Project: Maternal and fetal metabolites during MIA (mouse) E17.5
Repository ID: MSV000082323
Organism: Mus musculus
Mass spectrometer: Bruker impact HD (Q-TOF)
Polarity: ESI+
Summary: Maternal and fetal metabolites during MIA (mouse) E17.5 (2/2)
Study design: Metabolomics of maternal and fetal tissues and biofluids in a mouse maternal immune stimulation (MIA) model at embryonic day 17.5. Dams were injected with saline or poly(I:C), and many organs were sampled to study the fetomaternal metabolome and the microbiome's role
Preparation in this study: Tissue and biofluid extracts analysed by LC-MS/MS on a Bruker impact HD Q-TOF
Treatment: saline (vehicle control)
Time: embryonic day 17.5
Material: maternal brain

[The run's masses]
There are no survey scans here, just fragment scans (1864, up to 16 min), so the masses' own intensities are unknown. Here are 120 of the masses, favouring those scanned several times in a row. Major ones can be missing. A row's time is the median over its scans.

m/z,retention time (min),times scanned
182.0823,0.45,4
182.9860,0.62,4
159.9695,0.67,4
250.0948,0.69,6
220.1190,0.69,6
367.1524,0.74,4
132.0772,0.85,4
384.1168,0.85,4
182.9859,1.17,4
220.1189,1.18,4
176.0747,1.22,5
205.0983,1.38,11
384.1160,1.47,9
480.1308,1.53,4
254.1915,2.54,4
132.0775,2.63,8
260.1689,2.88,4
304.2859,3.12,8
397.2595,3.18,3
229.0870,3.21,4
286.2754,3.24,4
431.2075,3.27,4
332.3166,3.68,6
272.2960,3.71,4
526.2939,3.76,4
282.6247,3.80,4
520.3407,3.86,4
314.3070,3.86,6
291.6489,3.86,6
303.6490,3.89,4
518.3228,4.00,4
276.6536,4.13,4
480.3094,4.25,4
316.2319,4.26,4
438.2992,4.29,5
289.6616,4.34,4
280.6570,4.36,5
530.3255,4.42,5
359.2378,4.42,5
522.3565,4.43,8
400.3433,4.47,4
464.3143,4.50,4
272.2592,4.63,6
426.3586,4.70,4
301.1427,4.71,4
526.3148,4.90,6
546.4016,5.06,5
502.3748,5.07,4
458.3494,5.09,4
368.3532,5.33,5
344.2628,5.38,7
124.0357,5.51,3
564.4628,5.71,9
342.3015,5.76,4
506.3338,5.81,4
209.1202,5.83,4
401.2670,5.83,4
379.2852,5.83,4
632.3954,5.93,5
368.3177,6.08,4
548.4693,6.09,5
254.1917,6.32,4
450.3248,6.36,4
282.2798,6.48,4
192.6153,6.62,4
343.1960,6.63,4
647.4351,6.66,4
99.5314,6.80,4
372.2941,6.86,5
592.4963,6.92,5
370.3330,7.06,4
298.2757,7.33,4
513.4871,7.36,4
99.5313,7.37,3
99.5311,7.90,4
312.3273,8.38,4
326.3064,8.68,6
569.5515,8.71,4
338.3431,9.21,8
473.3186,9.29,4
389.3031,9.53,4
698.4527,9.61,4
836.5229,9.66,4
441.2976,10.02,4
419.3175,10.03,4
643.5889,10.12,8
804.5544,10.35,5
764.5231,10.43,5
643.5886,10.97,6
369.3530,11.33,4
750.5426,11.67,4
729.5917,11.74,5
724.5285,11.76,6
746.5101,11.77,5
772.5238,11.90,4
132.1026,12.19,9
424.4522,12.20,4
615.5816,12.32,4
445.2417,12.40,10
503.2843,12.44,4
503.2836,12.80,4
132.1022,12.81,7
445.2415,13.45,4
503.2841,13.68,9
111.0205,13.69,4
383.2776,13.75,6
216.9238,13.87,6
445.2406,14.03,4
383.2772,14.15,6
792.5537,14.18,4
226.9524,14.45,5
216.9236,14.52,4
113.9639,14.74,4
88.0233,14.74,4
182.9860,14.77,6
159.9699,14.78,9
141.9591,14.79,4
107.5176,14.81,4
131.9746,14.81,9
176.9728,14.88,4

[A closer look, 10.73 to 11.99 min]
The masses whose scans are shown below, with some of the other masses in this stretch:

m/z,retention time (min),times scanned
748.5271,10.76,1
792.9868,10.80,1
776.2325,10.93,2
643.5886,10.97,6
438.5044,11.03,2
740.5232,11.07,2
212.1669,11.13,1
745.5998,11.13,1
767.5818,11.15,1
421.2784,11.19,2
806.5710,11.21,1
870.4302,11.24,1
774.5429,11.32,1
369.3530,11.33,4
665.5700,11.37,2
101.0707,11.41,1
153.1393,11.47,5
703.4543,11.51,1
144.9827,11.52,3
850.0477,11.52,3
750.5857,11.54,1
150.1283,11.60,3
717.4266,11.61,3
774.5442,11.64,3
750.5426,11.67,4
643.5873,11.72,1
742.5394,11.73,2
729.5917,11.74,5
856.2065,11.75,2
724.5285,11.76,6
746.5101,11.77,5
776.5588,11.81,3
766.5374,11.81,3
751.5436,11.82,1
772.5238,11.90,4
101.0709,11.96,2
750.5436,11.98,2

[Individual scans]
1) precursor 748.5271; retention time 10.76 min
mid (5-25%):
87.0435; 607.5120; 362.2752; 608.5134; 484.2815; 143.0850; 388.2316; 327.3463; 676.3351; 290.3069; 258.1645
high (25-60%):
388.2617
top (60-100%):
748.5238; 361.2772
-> Low-mass fragments fit 143.0850 C11H11+, 87.0435 C4H7O2+.

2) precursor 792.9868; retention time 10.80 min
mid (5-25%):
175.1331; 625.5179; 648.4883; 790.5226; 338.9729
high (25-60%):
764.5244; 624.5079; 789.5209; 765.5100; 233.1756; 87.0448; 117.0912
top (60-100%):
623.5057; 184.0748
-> Low-mass fragments fit 117.0912 C6H13O2+, 87.0448 C4H7O2+.

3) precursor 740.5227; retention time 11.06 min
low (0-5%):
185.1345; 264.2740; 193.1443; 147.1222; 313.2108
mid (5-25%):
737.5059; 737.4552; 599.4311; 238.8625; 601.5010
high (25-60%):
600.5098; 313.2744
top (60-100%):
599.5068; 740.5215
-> phosphatidylethanolamine; PE 36:4; C41H74NO8P; [M+H]+. Sum composition; the individual chains are not resolved.
Annotated peaks: m/z 193.1443 C9H21O4+; m/z 313.2744 C19H37O3+; m/z 599.5068 C39H67O4+; m/z 740.5215 C41H75NO8P+ (precursor)

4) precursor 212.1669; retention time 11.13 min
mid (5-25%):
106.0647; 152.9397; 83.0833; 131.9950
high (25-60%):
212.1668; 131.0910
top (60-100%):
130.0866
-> No confident match or formula.

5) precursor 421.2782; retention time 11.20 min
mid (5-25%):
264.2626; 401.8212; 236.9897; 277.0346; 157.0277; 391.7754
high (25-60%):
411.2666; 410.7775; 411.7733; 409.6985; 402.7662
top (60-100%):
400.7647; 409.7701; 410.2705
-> No confident match or formula.

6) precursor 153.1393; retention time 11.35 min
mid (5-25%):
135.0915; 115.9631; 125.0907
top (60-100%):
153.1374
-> Ion formula probably C9H17N2+.

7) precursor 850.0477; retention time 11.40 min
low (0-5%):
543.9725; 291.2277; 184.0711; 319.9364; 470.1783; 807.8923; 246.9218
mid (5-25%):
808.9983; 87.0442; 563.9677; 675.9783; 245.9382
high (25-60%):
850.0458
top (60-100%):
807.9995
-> Losses from the precursor: C3H6 to 807.9995. Low-mass fragments fit 87.0442 C4H7O2+.

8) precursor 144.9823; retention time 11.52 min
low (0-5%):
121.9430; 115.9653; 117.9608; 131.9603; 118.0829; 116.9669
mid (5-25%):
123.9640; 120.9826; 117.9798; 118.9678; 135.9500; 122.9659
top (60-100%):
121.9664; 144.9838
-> Reads as inorganic or metal-containing ion. Confidence 0.80.

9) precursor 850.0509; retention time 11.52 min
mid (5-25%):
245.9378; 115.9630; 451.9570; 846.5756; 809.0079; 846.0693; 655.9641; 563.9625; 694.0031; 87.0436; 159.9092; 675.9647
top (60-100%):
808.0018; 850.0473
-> Losses from the precursor: C3H6 to 808.0018. Low-mass fragments fit 87.0436 C4H7O2+.

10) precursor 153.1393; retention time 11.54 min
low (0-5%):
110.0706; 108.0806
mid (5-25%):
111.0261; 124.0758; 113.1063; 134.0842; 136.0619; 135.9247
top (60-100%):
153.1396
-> Ion formula probably C9H17N2+. A better scan would help confirm this.

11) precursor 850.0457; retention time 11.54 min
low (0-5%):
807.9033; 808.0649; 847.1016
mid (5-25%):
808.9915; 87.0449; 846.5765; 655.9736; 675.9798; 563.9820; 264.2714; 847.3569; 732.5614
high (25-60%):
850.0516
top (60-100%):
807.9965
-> Losses from the precursor: C3H6 to 807.9965. Low-mass fragments fit 87.0449 C4H7O2+.

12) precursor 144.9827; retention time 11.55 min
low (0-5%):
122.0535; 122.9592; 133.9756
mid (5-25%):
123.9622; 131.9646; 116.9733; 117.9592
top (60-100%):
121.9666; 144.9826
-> Reads as inorganic or metal-containing ion. Confidence 0.80.

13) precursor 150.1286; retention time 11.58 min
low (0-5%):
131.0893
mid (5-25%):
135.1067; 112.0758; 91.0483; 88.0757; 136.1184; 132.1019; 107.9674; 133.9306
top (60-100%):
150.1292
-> Ion formula probably C10H16N+. A better scan would help confirm this.

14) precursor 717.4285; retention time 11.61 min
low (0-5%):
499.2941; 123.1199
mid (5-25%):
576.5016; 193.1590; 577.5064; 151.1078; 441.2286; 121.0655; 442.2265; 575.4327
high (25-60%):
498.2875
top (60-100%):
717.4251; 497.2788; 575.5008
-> Low-mass fragments fit 151.1078 C5H15N2O3+, 121.0655 C8H9O+.

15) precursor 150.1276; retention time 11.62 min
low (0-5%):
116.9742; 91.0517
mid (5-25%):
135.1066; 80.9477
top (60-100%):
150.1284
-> Ion formula probably C10H16N+. A better scan would help confirm this.

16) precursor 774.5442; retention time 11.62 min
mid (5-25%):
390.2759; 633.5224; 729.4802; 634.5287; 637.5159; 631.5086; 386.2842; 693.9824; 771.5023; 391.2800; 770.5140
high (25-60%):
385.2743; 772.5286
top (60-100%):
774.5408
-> Likely formula C45H76NO7P ([M+H]+, ion C45H77NO7P+).

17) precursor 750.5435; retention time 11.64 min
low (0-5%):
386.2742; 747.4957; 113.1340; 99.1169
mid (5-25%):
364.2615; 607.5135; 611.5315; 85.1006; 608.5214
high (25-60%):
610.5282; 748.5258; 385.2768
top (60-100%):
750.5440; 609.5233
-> Composition C43H77NO7P+; not identified further.

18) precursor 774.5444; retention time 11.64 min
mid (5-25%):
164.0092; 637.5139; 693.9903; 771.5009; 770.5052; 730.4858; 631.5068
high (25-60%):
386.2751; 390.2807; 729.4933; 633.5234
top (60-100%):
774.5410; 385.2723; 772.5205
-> Composition C45H77NO7P+; not identified further.

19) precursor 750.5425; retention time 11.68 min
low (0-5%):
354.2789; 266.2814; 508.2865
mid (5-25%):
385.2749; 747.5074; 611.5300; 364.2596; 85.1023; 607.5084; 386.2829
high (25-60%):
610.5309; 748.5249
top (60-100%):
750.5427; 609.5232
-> Ion formula probably C43H77NO7P+.

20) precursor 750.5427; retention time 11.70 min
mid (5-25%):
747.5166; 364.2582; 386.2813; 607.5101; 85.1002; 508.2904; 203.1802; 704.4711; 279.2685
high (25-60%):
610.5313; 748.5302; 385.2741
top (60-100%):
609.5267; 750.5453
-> Probably PE O-38:6, C43H76NO7P, as [M+H]+. Confidence 0.79.
Annotated peaks: m/z 203.1802 C15H23+; m/z 279.2685 C19H35O+; m/z 385.2741 C25H37O3+; m/z 386.2813 C21H41NO3P+; m/z 609.5267 C41H69O3+; m/z 750.5453 C43H77NO7P+ (precursor)

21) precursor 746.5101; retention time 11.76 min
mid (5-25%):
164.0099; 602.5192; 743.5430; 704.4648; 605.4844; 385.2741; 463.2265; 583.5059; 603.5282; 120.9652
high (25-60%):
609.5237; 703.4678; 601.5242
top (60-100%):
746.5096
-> Ion formula probably C41H74NNaO7P+. Confidence 0.58. Class: Glycerophospholipids.
Annotated peaks: m/z 385.2741 C25H37O3+; m/z 583.5059 C37H68NaO3+; m/z 609.5237 C39H70NaO3+; m/z 703.4678 C39H69NaO7P+ (loss of C2H5N); m/z 704.4648 C38H68NNaO7P+ (loss of C3H6); m/z 746.5096 C41H74NNaO7P+ (precursor)

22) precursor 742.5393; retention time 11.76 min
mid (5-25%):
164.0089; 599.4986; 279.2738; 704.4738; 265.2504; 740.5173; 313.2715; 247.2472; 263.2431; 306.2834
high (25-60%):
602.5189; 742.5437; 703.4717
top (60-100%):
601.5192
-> Lipid: PE 36:3 (C41H76NO8P, [M+H]+). Only the total of carbons and double bonds is known.
Annotated peaks: m/z 601.5192 C39H69O4+; m/z 742.5437 C41H77NO8P+ (precursor)

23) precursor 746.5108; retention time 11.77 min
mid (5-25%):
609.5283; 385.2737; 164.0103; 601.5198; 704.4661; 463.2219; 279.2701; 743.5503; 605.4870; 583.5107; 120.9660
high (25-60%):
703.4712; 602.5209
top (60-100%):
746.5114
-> Ion formula probably C43H73NO7P+. A better scan would help confirm this. Confidence 0.59.
Annotated peaks: m/z 164.0103 C4H7NO4P+; m/z 279.2701 C19H35O+; m/z 583.5107 C39H67O3+; m/z 601.5198 C39H69O4+; m/z 609.5283 C41H69O3+; m/z 703.4712 C41H68O7P+ (loss of C2H5N); m/z 704.4661 C40H67NO7P+ (loss of C3H6); m/z 746.5114 C43H73NO7P+ (precursor)

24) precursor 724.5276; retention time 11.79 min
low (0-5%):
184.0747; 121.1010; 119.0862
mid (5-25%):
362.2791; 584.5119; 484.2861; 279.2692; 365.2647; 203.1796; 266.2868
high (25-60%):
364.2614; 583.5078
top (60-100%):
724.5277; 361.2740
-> Composition C41H75NO7P+; not identified further. Confidence 1.00. Class: Glycerophospholipids.
Annotated peaks: m/z 119.0862 C9H11+; m/z 121.1010 C9H13+; m/z 203.1796 C15H23+; m/z 279.2692 C19H35O+; m/z 361.2740 C23H37O3+; m/z 364.2614 C18H39NO4P+; m/z 583.5078 C39H67O3+; m/z 724.5277 C41H75NO7P+ (precursor)

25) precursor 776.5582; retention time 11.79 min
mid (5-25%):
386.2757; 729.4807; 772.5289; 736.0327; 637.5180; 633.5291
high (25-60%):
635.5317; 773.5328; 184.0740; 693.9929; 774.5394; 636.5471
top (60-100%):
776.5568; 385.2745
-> Ion formula probably C43H80NNaO7P+.

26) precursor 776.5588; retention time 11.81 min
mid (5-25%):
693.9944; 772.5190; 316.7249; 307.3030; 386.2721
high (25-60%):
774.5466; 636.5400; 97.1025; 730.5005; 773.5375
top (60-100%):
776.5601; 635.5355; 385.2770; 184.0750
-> Ion formula probably C45H79NO7P+. A better scan would help confirm this.

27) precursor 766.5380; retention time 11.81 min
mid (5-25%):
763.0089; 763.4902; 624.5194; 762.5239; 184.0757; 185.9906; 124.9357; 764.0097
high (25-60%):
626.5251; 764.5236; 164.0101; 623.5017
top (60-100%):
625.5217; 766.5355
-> Ion formula probably C43H77NO8P+. Confidence 0.79. Class: Glycerophospholipids.
Annotated peaks: m/z 164.0101 C4H7NO4P+; m/z 184.0757 C12H10NO+; m/z 625.5217 C41H69O4+; m/z 766.5355 C43H77NO8P+ (precursor)

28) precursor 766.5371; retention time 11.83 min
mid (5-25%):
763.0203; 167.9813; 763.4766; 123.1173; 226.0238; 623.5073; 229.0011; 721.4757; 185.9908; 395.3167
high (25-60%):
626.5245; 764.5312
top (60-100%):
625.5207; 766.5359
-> Lipid: PE 38:5 (C43H76NO8P, [M+H]+). Sum composition; the individual chains are not resolved.
Annotated peaks: m/z 123.1173 C9H15+; m/z 395.3167 C24H43O4+; m/z 623.5073 C41H67O4+; m/z 625.5207 C41H69O4+; m/z 766.5359 C43H77NO8P+ (precursor)

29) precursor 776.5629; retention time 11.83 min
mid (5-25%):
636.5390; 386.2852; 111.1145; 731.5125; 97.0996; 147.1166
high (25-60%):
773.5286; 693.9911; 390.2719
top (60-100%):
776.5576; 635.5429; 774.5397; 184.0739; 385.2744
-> Ion formula probably C45H79NO7P+.

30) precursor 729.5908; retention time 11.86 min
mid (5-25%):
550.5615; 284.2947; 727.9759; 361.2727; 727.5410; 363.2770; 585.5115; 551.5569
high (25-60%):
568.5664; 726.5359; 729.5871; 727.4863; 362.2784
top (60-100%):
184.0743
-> sphingomyelin; SM 36:2;O2; C41H81N2O6P; [M+H]+. Sum composition; the individual chains are not resolved.
Annotated peaks: m/z 184.0743 C5H15NO4P+; m/z 284.2947 C18H38NO+; m/z 361.2727 C23H37O3+; m/z 363.2770 C18H40N2O3P+; m/z 551.5569 C40H71+; m/z 568.5664 C36H74NO3+; m/z 729.5871 C41H82N2O6P+ (precursor)

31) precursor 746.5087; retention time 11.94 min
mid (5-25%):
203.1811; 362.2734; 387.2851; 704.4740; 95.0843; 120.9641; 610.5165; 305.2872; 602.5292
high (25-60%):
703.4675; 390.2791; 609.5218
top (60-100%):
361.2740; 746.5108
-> A weak lead: PE O-36:5, C41H74NO7P, [M+Na]+. This ion alone may not settle the call. Confidence 0.55.
Annotated peaks: m/z 361.2740 C23H37O3+; m/z 609.5218 C39H70NaO3+; m/z 610.5165 C38H69NNaO3+; m/z 703.4675 C39H69NaO7P+ (loss of C2H5N); m/z 704.4740 C39H70NaO7P+•; m/z 746.5108 C41H74NNaO7P+ (precursor)

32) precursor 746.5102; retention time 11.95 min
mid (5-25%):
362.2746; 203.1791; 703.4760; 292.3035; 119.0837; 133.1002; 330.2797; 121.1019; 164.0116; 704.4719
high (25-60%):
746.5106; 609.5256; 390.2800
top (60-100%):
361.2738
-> Likely formula C43H72NO7P ([M+H]+, ion C43H73NO7P+). Confidence 0.71. Class: Glycerophospholipids. A better scan would help confirm this.
Annotated peaks: m/z 121.1019 C9H13+; m/z 164.0116 C4H7NO4P+; m/z 203.1791 C15H23+; m/z 330.2797 C22H36NO+; m/z 361.2738 C23H37O3+; m/z 390.2800 C27H36NO+; m/z 609.5256 C41H69O3+; m/z 746.5106 C43H73NO7P+ (precursor)

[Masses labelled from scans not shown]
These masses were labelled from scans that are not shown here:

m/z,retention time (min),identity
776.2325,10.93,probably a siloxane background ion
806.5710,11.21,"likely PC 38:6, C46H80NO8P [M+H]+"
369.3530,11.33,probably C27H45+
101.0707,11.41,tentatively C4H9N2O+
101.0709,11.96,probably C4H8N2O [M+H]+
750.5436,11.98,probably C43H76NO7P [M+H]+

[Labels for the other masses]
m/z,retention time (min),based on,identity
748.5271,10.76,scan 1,unassigned
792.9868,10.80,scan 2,unassigned
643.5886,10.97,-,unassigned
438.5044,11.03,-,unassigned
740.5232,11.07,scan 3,"PE 36:4, C41H74NO8P [M+H]+"
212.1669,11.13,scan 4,unassigned
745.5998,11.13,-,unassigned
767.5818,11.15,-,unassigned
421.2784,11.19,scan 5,unassigned
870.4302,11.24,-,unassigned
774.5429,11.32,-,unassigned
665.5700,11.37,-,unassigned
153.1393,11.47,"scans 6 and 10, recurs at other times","tentatively C9H17N2+ (perhaps background, or a peak's tail)"
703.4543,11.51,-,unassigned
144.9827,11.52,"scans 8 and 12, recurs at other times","probably an inorganic or metal-containing ion (perhaps background, or a peak's tail)"
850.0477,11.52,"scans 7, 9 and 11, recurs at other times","unassigned (perhaps background, or a peak's tail)"
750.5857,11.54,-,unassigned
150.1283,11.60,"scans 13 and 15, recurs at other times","tentatively C10H16N+ (perhaps background, or a peak's tail)"
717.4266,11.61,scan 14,unassigned
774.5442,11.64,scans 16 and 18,probably C45H76NO7P [M+H]+
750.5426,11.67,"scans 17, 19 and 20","likely PE O-38:6, C43H76NO7P [M+H]+"
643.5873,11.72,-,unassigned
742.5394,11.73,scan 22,"PE 36:3, C41H76NO8P [M+H]+"
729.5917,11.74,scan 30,"SM 36:2;O2, C41H81N2O6P [M+H]+"
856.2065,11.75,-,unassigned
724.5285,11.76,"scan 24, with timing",probably [M+H]+ of the molecule that gives 746.5101 (tentatively PE O-36:5)
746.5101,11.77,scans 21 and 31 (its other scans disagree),"tentatively PE O-36:5, C41H74NO7P [M+Na]+"
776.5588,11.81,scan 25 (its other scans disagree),tentatively C43H80NNaO7P+
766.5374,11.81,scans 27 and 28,"PE 38:5, C43H76NO8P [M+H]+"
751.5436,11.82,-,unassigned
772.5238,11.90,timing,probably [M+Na]+ of the molecule that gives 750.5436 (C43H76NO7P)

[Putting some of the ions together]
- At 11.77 min, 2 masses probably come from one molecule, tentatively PE O-36:5 (C41H74NO7P): 746.5101 [M+Na]+ and 724.5285 [M+H]+.
- At 11.98 min, 2 masses probably come from one molecule, C43H76NO7P: 750.5436 [M+H]+ and 772.5238 [M+Na]+.